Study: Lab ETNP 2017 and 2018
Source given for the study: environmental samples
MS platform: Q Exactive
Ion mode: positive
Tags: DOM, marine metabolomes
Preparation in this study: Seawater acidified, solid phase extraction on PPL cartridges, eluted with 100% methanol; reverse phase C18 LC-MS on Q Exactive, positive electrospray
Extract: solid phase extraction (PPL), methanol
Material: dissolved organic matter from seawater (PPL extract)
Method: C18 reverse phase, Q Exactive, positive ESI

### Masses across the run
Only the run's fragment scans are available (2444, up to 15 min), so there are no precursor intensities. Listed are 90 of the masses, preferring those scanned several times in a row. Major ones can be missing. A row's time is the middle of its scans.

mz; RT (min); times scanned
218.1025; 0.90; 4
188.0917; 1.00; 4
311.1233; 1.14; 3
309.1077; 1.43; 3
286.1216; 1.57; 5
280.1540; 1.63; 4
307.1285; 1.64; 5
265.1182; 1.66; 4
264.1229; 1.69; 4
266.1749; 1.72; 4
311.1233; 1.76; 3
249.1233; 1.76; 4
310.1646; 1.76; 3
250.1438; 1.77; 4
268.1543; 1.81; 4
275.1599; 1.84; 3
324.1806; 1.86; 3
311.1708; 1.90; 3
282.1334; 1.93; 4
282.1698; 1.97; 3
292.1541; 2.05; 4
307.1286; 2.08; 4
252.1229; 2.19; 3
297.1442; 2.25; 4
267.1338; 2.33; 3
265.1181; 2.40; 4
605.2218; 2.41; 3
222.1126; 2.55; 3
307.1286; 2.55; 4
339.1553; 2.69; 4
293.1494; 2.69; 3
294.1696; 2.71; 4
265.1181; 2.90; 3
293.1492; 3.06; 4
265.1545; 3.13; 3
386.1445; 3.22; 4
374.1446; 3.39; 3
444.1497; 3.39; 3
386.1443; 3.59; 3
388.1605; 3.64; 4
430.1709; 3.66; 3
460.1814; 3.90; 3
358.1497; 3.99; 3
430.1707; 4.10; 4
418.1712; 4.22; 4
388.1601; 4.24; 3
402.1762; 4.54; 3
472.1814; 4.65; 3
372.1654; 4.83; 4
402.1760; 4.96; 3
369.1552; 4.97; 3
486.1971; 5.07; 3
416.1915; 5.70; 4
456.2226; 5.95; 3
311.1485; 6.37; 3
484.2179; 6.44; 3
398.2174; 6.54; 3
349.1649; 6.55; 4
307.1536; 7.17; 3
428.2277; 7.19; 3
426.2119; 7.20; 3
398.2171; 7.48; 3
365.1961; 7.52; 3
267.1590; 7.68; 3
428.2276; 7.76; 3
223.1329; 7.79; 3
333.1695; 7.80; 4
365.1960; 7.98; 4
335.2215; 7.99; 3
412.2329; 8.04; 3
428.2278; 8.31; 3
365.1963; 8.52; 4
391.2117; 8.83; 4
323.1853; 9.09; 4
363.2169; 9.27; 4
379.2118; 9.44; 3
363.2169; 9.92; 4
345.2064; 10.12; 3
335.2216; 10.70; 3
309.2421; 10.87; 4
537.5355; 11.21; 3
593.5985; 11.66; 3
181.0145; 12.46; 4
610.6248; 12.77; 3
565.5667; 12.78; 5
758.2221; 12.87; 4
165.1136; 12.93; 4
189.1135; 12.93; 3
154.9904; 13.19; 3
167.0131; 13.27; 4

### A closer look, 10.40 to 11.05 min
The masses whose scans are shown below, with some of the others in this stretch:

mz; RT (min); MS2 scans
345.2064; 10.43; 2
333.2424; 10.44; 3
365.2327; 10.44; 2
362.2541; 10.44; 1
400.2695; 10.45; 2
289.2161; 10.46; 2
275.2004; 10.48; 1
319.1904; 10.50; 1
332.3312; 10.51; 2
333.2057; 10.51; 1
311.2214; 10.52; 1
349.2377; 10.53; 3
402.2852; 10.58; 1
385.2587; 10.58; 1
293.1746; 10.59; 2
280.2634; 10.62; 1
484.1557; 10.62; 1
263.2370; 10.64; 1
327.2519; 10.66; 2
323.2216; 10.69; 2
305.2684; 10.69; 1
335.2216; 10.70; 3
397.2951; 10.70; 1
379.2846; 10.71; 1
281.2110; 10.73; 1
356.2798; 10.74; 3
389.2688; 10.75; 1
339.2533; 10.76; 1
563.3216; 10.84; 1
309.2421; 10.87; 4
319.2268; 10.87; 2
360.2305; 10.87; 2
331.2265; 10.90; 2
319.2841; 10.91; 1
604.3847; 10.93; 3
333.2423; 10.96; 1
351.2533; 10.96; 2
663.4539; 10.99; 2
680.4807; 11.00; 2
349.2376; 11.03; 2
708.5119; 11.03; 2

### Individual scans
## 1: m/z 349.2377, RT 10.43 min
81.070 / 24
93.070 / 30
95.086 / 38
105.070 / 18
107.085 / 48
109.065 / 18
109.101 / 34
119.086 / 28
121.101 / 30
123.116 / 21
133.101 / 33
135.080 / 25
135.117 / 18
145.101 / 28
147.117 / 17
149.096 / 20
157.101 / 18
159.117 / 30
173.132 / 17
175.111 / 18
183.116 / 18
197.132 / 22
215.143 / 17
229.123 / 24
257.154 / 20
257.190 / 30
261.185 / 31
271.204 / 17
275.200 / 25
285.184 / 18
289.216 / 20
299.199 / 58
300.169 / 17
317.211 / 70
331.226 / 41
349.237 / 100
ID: Ion formula C21H33O4+; adduct and structure open. Estimated probability 1.00.
Peak assignments: 349.237 = C21H33O4+ (precursor); 331.226 = C21H31O3+ (loss of H2O); 317.211 = C20H29O3+ (loss of CH4O); 289.216 = C19H29O2+ (loss of C2H4O2); 285.184 = C19H25O2+; 275.200 = C18H27O2+ (loss of C3H6O2); 261.185 = C17H25O2+ (loss of C4H8O2); 257.190 = C18H25O+ (loss of C3H8O3); 215.143 = C15H19O+; 183.116 = C14H15+; 175.111 = C12H15O+; 173.132 = C13H17+; 159.117 = C12H15+; 149.096 = C10H13O+; 147.117 = C11H15+; 135.117 = C10H15+; 123.116 = C9H15+; 121.101 = C9H13+; 119.086 = C9H11+; 109.101 = C8H13+; 109.065 = C7H9O+; 107.085 = C8H11+; 105.070 = C8H9+; 95.086 = C7H11+; 93.070 = C7H9+; 81.070 = C6H9+

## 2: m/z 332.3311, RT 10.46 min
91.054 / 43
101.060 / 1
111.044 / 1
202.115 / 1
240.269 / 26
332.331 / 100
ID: [M]+ of C23H42N: Benzyl-dimethyl-tetradecylammonium, CCCCCCCCCCCCCC[N+](C)(C)Cc1ccccc1, or an isomer much like it. Estimated probability 0.96. Likely class: Benzene and substituted derivatives.
Peak assignments: 332.331 = C23H42N+ (precursor); 240.269 = C16H34N+ (loss of C7H8); 91.054 = C7H7+

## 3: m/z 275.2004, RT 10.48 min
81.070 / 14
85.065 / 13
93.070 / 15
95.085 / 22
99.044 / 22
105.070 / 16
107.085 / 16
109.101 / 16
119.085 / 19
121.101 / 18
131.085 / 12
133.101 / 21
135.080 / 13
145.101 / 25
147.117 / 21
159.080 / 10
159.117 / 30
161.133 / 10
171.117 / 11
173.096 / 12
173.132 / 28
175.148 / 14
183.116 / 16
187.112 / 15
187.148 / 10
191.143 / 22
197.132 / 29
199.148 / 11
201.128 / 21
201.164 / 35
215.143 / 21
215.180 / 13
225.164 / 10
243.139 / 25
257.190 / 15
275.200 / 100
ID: Ion formula C18H27O2+; adduct and structure open. Estimated probability 0.99.
Peak assignments: 275.200 = C18H27O2+ (precursor); 257.190 = C18H25O+ (loss of H2O); 225.164 = C17H21+; 215.180 = C16H23+ (loss of C2H4O2); 215.143 = C15H19O+ (loss of C3H8O); 201.164 = C15H21+ (loss of C3H6O2); 201.128 = C14H17O+ (loss of C4H10O); 199.148 = C15H19+ (loss of C3H8O2); 197.132 = C15H17+; 191.143 = C13H19O+ (loss of C5H8O); 187.148 = C14H19+ (loss of C4H8O2); 187.112 = C13H15O+ (loss of C5H12O); 175.148 = C13H19+; 173.132 = C13H17+; 173.096 = C12H13O+; 171.117 = C13H15+; 161.133 = C12H17+; 159.117 = C12H15+; 159.080 = C11H11O+; 147.117 = C11H15+; 131.085 = C10H11+; 121.101 = C9H13+; 119.085 = C9H11+; 109.101 = C8H13+; 107.085 = C8H11+; 105.070 = C8H9+; 99.044 = C5H7O2+; 95.085 = C7H11+; 93.070 = C7H9+; 85.065 = C5H9O+; 81.070 = C6H9+

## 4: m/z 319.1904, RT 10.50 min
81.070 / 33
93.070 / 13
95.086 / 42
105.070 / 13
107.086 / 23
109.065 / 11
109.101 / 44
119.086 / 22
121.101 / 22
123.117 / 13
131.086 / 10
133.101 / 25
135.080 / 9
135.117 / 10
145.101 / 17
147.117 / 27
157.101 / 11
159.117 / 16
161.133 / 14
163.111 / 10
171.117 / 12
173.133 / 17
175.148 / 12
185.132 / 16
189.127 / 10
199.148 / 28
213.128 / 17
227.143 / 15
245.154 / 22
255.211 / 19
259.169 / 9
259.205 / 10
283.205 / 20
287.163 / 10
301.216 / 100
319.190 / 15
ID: Ion formula C19H27O4+; adduct and structure open. Estimated probability 0.99.
Peak assignments: 319.190 = C19H27O4+ (precursor); 287.163 = C18H23O3+ (loss of CH4O); 259.169 = C17H23O2+ (loss of C2H4O2); 245.154 = C16H21O2+ (loss of C3H6O2); 227.143 = C16H19O+ (loss of C3H8O3); 213.128 = C15H17O+; 199.148 = C15H19+; 189.127 = C13H17O+; 185.132 = C14H17+; 175.148 = C13H19+; 173.133 = C13H17+; 171.117 = C13H15+; 163.111 = C11H15O+; 161.133 = C12H17+; 159.117 = C12H15+; 147.117 = C11H15+; 135.117 = C10H15+; 131.086 = C10H11+; 123.117 = C9H15+; 121.101 = C9H13+; 119.086 = C9H11+; 109.101 = C8H13+; 109.065 = C7H9O+; 107.086 = C8H11+; 105.070 = C8H9+; 95.086 = C7H11+; 93.070 = C7H9+; 81.070 = C6H9+

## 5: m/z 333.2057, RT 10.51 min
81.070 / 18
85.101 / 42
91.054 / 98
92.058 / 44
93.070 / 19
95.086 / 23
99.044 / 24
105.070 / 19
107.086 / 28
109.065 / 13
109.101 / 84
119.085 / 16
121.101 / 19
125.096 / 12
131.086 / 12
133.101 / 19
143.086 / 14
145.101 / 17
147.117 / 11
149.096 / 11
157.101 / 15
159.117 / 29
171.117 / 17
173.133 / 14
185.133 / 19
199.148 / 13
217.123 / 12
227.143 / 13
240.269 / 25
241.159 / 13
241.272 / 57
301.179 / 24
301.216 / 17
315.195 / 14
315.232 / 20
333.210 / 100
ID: C20H29O4+; most likely C20H28O4 as [M+H]+. No structure assigned. Estimated probability 0.80.
Peak assignments: 333.210 = C20H29O4+ (precursor); 315.195 = C20H27O3+ (loss of H2O); 301.179 = C19H25O3+ (loss of CH4O); 241.159 = C17H21O+ (loss of C3H8O3); 227.143 = C16H19O+; 217.123 = C14H17O2+; 199.148 = C15H19+; 185.133 = C14H17+; 173.133 = C13H17+; 171.117 = C13H15+; 159.117 = C12H15+; 149.096 = C10H13O+; 147.117 = C11H15+; 143.086 = C11H11+; 131.086 = C10H11+; 125.096 = C8H13O+; 121.101 = C9H13+; 119.085 = C9H11+; 109.101 = C8H13+; 109.065 = C7H9O+; 107.086 = C8H11+; 105.070 = C8H9+; 99.044 = C5H7O2+; 95.086 = C7H11+; 93.070 = C7H9+; 91.054 = C7H7+; 85.101 = C6H13+; 81.070 = C6H9+

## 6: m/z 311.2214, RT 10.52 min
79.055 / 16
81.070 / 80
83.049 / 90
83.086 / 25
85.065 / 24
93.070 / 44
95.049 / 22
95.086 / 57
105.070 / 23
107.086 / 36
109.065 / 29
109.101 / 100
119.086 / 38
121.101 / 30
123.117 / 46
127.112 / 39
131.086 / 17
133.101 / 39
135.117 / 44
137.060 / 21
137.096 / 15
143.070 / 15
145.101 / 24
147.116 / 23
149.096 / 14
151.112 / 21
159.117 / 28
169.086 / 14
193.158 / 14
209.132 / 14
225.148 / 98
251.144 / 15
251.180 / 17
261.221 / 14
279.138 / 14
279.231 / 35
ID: Ion formula C18H31O4+; adduct and structure open. Estimated probability 0.99.
Peak assignments: 225.148 = C13H21O3+ (loss of C5H10O); 209.132 = C16H17+; 193.158 = C13H21O+; 169.086 = C9H13O3+; 159.117 = C12H15+; 151.112 = C10H15O+; 149.096 = C10H13O+; 147.116 = C11H15+; 143.070 = C7H11O3+; 137.096 = C9H13O+; 137.060 = C8H9O2+; 135.117 = C10H15+; 131.086 = C10H11+; 127.112 = C8H15O+; 123.117 = C9H15+; 121.101 = C9H13+; 119.086 = C9H11+; 109.101 = C8H13+; 109.065 = C7H9O+; 107.086 = C8H11+; 105.070 = C8H9+; 95.086 = C7H11+; 95.049 = C6H7O+; 93.070 = C7H9+; 85.065 = C5H9O+; 83.086 = C6H11+; 83.049 = C5H7O+; 81.070 = C6H9+; 79.055 = C6H7+

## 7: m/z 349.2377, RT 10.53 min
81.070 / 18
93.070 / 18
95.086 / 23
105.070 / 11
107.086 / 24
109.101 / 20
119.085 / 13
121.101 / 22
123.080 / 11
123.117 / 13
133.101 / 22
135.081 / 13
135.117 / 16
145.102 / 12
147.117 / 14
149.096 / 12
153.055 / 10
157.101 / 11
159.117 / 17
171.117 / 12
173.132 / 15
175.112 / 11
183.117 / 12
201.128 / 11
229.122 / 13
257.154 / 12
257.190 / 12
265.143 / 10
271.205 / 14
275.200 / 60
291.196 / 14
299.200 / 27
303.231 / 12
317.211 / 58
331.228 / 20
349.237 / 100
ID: Ion formula C21H33O4+; adduct and structure open. Estimated probability 1.00.
Peak assignments: 349.237 = C21H33O4+ (precursor); 331.228 = C21H31O3+ (loss of H2O); 317.211 = C20H29O3+ (loss of CH4O); 303.231 = C20H31O2+ (loss of CH2O2); 299.200 = C20H27O2+; 291.196 = C18H27O3+ (loss of C3H6O); 275.200 = C18H27O2+ (loss of C3H6O2); 271.205 = C19H27O+ (loss of C2H6O3); 265.143 = C15H21O4+ (loss of C6H12); 257.190 = C18H25O+ (loss of C3H8O3); 201.128 = C14H17O+; 183.117 = C14H15+; 175.112 = C12H15O+; 173.132 = C13H17+; 171.117 = C13H15+; 159.117 = C12H15+; 153.055 = C8H9O3+; 149.096 = C10H13O+; 147.117 = C11H15+; 135.117 = C10H15+; 123.117 = C9H15+; 123.080 = C8H11O+; 121.101 = C9H13+; 119.085 = C9H11+; 109.101 = C8H13+; 107.086 = C8H11+; 105.070 = C8H9+; 95.086 = C7H11+; 93.070 = C7H9+; 81.070 = C6H9+

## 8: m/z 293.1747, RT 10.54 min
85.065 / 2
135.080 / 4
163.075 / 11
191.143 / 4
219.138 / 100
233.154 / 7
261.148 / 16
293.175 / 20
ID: C17H25O4+; most likely C17H24O4 as [M+H]+. No structure assigned. Estimated probability 0.89.
Peak assignments: 293.175 = C17H25O4+ (precursor); 261.148 = C16H21O3+ (loss of CH4O); 233.154 = C15H21O2+ (loss of C2H4O2); 219.138 = C14H19O2+ (loss of C3H6O2); 163.075 = C10H11O2+

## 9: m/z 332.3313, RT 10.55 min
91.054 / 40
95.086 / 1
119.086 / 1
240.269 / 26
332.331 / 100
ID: Ion formula C23H42N+; adduct and structure open. Estimated probability 1.00.
Peak assignments: 332.331 = C23H42N+ (precursor); 240.269 = C16H34N+ (loss of C7H8); 91.054 = C7H7+

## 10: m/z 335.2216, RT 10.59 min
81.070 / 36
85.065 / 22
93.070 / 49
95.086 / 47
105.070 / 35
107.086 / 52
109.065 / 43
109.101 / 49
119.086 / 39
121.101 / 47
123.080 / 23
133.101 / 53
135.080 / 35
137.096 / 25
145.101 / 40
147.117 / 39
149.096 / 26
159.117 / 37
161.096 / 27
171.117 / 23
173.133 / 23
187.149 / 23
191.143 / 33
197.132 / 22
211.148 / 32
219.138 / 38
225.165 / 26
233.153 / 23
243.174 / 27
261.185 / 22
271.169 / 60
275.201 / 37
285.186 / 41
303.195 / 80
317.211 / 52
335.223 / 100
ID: Ion formula C20H31O4+; adduct and structure open. Estimated probability 1.00.
Peak assignments: 335.223 = C20H31O4+ (precursor); 317.211 = C20H29O3+ (loss of H2O); 303.195 = C19H27O3+ (loss of CH4O); 285.186 = C19H25O2+; 275.201 = C18H27O2+ (loss of C2H4O2); 271.169 = C18H23O2+; 261.185 = C17H25O2+ (loss of C3H6O2); 243.174 = C17H23O+ (loss of C3H8O3); 233.153 = C15H21O2+; 225.165 = C17H21+; 219.138 = C14H19O2+; 191.143 = C13H19O+; 187.149 = C14H19+; 173.133 = C13H17+; 171.117 = C13H15+; 161.096 = C11H13O+; 159.117 = C12H15+; 149.096 = C10H13O+; 147.117 = C11H15+; 137.096 = C9H13O+; 123.080 = C8H11O+; 121.101 = C9H13+; 119.086 = C9H11+; 109.101 = C8H13+; 109.065 = C7H9O+; 107.086 = C8H11+; 105.070 = C8H9+; 95.086 = C7H11+; 93.070 = C7H9+; 85.065 = C5H9O+; 81.070 = C6H9+

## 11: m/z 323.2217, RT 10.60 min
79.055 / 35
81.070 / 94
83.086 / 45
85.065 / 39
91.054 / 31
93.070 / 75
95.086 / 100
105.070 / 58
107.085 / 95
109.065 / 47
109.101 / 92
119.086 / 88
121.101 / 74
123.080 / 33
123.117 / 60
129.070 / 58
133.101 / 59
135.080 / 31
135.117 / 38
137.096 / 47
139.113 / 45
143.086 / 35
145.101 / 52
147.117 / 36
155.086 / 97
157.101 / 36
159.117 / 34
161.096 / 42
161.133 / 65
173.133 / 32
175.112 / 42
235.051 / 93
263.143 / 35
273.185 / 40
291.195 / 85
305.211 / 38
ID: C19H31O4+; most likely C19H30O4 as [M+H]+. No structure assigned. Estimated probability 0.76.
Peak assignments: 305.211 = C19H29O3+ (loss of H2O); 291.195 = C18H27O3+ (loss of CH4O); 273.185 = C18H25O2+; 175.112 = C12H15O+; 173.133 = C13H17+; 161.133 = C12H17+; 161.096 = C11H13O+; 159.117 = C12H15+; 155.086 = C12H11+; 147.117 = C11H15+; 143.086 = C11H11+; 139.113 = C9H15O+; 137.096 = C9H13O+; 135.117 = C10H15+; 129.070 = C10H9+; 123.117 = C9H15+; 123.080 = C8H11O+; 121.101 = C9H13+; 119.086 = C9H11+; 109.101 = C8H13+; 109.065 = C7H9O+; 107.085 = C8H11+; 105.070 = C8H9+; 95.086 = C7H11+; 93.070 = C7H9+; 91.054 = C7H7+; 85.065 = C5H9O+; 83.086 = C6H11+; 81.070 = C6H9+; 79.055 = C6H7+

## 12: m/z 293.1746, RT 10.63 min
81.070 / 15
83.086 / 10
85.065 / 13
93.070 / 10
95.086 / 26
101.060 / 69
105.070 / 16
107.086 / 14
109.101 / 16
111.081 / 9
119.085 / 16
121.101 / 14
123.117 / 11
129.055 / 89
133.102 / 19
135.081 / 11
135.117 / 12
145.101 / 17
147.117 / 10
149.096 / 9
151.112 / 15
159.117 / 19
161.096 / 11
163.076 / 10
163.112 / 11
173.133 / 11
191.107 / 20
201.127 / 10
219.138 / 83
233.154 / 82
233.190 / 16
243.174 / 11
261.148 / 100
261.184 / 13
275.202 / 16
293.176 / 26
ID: C17H25O4+; most likely C17H24O4 as [M+H]+. No structure assigned. Estimated probability 0.91.
Peak assignments: 293.176 = C17H25O4+ (precursor); 261.148 = C16H21O3+ (loss of CH4O); 233.154 = C15H21O2+ (loss of C2H4O2); 219.138 = C14H19O2+ (loss of C3H6O2); 201.127 = C14H17O+ (loss of C3H8O3); 191.107 = C12H15O2+; 173.133 = C13H17+; 163.112 = C11H15O+; 163.076 = C10H11O2+; 161.096 = C11H13O+; 159.117 = C12H15+; 151.112 = C10H15O+; 149.096 = C10H13O+; 147.117 = C11H15+; 135.117 = C10H15+; 129.055 = C6H9O3+; 123.117 = C9H15+; 121.101 = C9H13+; 119.085 = C9H11+; 111.081 = C7H11O+; 109.101 = C8H13+; 107.086 = C8H11+; 105.070 = C8H9+; 101.060 = C5H9O2+; 95.086 = C7H11+; 93.070 = C7H9+; 85.065 = C5H9O+; 83.086 = C6H11+; 81.070 = C6H9+
Structure candidates for C17H24O4 [M+H]+, most likely first: COC(=O)CCCC(=O)c1cc(C(C)C)c(OC)cc1C (0.11); methyl 5-(4-ethoxy-2,3,6-trimethylphenyl)-5-oxopentanoate, CCOc1cc(C)c(C(=O)CCCC(=O)OC)c(C)c1C (0.06); something else (0.83)

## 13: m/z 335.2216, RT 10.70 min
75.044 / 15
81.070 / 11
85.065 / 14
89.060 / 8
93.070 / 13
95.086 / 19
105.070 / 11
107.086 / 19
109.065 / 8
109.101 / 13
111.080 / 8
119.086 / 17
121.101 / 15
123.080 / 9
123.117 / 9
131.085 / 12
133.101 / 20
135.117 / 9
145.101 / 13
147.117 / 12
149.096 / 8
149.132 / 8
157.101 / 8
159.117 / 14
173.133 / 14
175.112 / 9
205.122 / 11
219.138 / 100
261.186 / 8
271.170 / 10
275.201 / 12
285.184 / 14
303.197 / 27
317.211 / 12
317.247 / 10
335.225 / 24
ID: Ion formula C20H31O4+; adduct and structure open. Estimated probability 1.00.
Peak assignments: 335.225 = C20H31O4+ (precursor); 317.211 = C20H29O3+ (loss of H2O); 285.184 = C19H25O2+; 275.201 = C18H27O2+ (loss of C2H4O2); 271.170 = C18H23O2+; 219.138 = C14H19O2+; 205.122 = C13H17O2+; 175.112 = C12H15O+; 173.133 = C13H17+; 159.117 = C12H15+; 149.132 = C11H17+; 149.096 = C10H13O+; 147.117 = C11H15+; 135.117 = C10H15+; 131.085 = C10H11+; 123.117 = C9H15+; 123.080 = C8H11O+; 121.101 = C9H13+; 119.086 = C9H11+; 111.080 = C7H11O+; 109.101 = C8H13+; 109.065 = C7H9O+; 107.086 = C8H11+; 105.070 = C8H9+; 95.086 = C7H11+; 93.070 = C7H9+; 85.065 = C5H9O+; 81.070 = C6H9+; 75.044 = C3H7O2+

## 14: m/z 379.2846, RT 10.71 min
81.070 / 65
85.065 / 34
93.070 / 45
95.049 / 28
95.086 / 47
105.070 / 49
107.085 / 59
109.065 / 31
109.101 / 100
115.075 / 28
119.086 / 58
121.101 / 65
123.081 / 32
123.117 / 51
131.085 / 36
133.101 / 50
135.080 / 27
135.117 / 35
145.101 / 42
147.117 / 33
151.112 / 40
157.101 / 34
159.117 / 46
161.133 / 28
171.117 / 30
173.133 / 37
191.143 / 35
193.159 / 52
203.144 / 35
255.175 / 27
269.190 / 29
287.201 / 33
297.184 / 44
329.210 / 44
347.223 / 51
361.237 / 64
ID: Best ion formula, uncertain: C23H39O4+. Estimated probability 0.85.
Peak assignments: 203.144 = C14H19O+; 193.159 = C13H21O+; 191.143 = C13H19O+; 173.133 = C13H17+; 171.117 = C13H15+; 161.133 = C12H17+; 159.117 = C12H15+; 151.112 = C10H15O+; 147.117 = C11H15+; 135.117 = C10H15+; 131.085 = C10H11+; 123.117 = C9H15+; 123.081 = C8H11O+; 121.101 = C9H13+; 119.086 = C9H11+; 115.075 = C6H11O2+; 109.101 = C8H13+; 109.065 = C7H9O+; 107.085 = C8H11+; 105.070 = C8H9+; 95.086 = C7H11+; 95.049 = C6H7O+; 93.070 = C7H9+; 85.065 = C5H9O+; 81.070 = C6H9+

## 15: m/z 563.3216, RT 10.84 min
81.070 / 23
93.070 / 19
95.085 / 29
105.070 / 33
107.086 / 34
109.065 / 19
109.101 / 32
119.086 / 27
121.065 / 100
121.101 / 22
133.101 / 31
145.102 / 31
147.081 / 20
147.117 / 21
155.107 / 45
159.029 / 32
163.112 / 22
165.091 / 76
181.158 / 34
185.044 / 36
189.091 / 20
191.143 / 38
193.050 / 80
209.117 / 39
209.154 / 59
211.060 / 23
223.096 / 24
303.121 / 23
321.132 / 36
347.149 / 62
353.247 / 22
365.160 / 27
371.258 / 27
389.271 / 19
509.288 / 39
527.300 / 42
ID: Best ion formula, uncertain: C31H47O9+. Estimated probability 0.88.
Peak assignments: 527.300 = C31H43O7+ (loss of 2 H2O); 509.288 = C31H41O6+ (loss of 3 H2O); 371.258 = C24H35O3+; 365.160 = C19H25O7+; 353.247 = C24H33O2+; 347.149 = C19H23O6+; 223.096 = C12H15O4+; 211.060 = C10H11O5+; 209.154 = C13H21O2+; 209.117 = C12H17O3+; 193.050 = C10H9O4+; 191.143 = C13H19O+; 189.091 = C12H13O2+; 185.044 = C8H9O5+; 181.158 = C12H21O+; 165.091 = C10H13O2+; 163.112 = C11H15O+; 159.029 = C6H7O5+; 155.107 = C9H15O2+; 147.117 = C11H15+; 147.081 = C10H11O+; 121.101 = C9H13+; 121.065 = C8H9O+; 119.086 = C9H11+; 109.101 = C8H13+; 109.065 = C7H9O+; 107.086 = C8H11+; 105.070 = C8H9+; 95.085 = C7H11+; 93.070 = C7H9+; 81.070 = C6H9+

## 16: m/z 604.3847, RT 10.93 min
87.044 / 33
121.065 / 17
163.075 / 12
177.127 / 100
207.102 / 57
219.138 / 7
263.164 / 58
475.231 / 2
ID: Likely Cc1cc(CCC(=O)OCCOCCOCCOC(=O)CCc2cc(C)c(O)c(C(C)(C)C)c2)cc(C(C)(C)C)c1O (C34H50O8, [M+NH4]+). Estimated probability 0.85. Likely class: Benzene and substituted derivatives.
Peak assignments: 263.164 = C16H23O3+ from *CCOC(=O)CCc1cc(C)c(O)c(C(C)(C)C)c1; 219.138 = C14H19O2+ from *C(=O)CCc1cc(C)c(O)c(C(C)(C)C)c1; 207.102 = C12H15O3+; 177.127 = C12H17O+ from *Cc1cc(C)c(O)c(C(C)(C)C)c1; 163.075 = C10H11O2+; 121.065 = C8H9O+; 87.044 = C4H7O2+
Structure candidates for C34H50O8 [M+NH4]+, most likely first: Cc1cc(CCC(=O)OCCOCCOCCOC(=O)CCc2cc(C)c(O)c(C(C)(C)C)c2)cc(C(C)(C)C)c1O (0.85); something else (0.15)

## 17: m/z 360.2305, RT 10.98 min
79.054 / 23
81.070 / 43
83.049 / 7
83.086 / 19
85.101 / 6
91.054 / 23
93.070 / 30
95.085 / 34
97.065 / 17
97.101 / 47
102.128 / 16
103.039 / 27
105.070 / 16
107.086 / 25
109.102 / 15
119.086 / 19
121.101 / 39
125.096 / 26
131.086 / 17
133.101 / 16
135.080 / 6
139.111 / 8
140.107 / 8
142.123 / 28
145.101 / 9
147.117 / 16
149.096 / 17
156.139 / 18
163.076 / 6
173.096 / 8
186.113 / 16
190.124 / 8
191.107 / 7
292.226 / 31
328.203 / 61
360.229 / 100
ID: By mass alone: 156.139 C9H18NO+, 149.096 C10H13O+, 147.117 C11H15+, 142.123 C8H16NO+, 140.107 C8H14NO+, 131.086 C10H11+, 125.096 C8H13O+, 121.101 C9H13+, 119.086 C9H11+, 109.102 C8H13+, 107.086 C8H11+, 105.070 C8H9+, 103.039 C4H7O3+, 102.128 C6H16N+, 97.101 C7H13+, 97.065 C6H9O+, 95.085 C7H11+, 93.070 C7H9+, 91.054 C7H7+, 85.101 C6H13+, 83.086 C6H11+, 83.049 C5H7O+, 81.070 C6H9+, 79.054 C6H7+. Possible markers: 91.054 (benzyl or tropylium).

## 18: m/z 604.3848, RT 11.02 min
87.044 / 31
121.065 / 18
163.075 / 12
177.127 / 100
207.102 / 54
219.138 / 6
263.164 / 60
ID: Likely Cc1cc(CCC(=O)OCCOCCOCCOC(=O)CCc2cc(C)c(O)c(C(C)(C)C)c2)cc(C(C)(C)C)c1O (C34H50O8, [M+NH4]+). Estimated probability 0.85.
Peak assignments: 263.164 = C16H23O3+ from *CCOC(=O)CCc1cc(C)c(O)c(C(C)(C)C)c1; 219.138 = C14H19O2+ from *C(=O)CCc1cc(C)c(O)c(C(C)(C)C)c1; 207.102 = C12H15O3+; 177.127 = C12H17O+ from *Cc1cc(C)c(O)c(C(C)(C)C)c1; 163.075 = C10H11O2+; 121.065 = C8H9O+; 87.044 = C4H7O2+
Structure candidates for C34H50O8 [M+NH4]+, most likely first: Cc1cc(CCC(=O)OCCOCCOCCOC(=O)CCc2cc(C)c(O)c(C(C)(C)C)c2)cc(C(C)(C)C)c1O (0.85); something else (0.15)

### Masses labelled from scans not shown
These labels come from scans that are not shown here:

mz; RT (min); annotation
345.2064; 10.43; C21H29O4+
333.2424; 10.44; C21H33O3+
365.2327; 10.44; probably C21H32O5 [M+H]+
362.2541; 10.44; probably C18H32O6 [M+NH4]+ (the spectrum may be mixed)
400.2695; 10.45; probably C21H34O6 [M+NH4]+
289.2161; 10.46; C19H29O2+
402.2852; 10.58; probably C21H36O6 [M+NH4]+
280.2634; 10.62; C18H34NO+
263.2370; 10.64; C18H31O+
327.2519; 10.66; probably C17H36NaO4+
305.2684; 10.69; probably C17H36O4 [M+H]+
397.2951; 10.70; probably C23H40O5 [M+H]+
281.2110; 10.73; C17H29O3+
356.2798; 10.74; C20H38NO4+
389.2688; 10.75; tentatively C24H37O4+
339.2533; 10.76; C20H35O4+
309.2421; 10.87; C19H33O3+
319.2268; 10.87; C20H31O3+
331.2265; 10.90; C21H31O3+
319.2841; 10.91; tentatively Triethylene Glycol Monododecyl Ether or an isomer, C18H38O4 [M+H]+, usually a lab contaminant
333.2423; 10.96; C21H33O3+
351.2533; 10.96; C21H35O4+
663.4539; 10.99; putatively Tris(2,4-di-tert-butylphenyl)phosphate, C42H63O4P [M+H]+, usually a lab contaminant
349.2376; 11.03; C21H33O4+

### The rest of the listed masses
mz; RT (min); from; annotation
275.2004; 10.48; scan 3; C18H27O2+
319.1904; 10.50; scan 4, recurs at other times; C19H27O4+ (perhaps background, or a peak's tail)
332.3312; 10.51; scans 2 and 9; Benzyl-dimethyl-tetradecylammonium or an isomer, C23H42N [M]+, usually a lab contaminant
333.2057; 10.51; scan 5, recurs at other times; probably C20H28O4 [M+H]+ (perhaps background, or a peak's tail)
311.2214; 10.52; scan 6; C18H31O4+
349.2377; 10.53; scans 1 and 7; C21H33O4+
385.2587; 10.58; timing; probably [M+H]+ of the molecule that gives 402.2852 (C21H36O6)
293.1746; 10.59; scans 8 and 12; probably C17H24O4 [M+H]+
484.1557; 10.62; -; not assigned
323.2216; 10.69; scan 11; probably C19H30O4 [M+H]+
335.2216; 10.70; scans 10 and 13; C20H31O4+
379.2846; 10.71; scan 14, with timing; probably [M+H-H2O]+ of the molecule that gives 397.2951 (C23H40O5)
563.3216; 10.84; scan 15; tentatively C31H47O9+
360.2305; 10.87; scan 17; not assigned
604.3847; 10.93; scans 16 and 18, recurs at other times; likely Cc1cc(CCC(=O)OCCOCCOCCOC(=O)CCc2cc(C)c(O)c(C(C)(C)C)c2)cc(C(C)(C)C)c1O, C34H50O8 [M+NH4]+, usually a lab contaminant (perhaps background, or a peak's tail)
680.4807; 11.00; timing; probably [M+NH4]+ of the molecule that gives 663.4539 (putatively Tris(2,4-di-tert-butylphenyl)phosphate), usually a lab contaminant
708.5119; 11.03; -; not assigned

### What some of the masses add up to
- At 10.58 min, 2 masses probably come from one molecule, C21H36O6: 402.2852 [M+NH4]+ and 385.2587 [M+H]+.
- At 10.70 min, 2 masses probably come from one molecule, C23H40O5: 397.2951 [M+H]+ and 379.2846 [M+H-H2O]+.
- At 10.99 min, 2 masses probably come from one molecule, putatively Tris(2,4-di-tert-butylphenyl)phosphate (C42H63O4P), usually a lab contaminant: 663.4539 [M+H]+ and 680.4807 [M+NH4]+.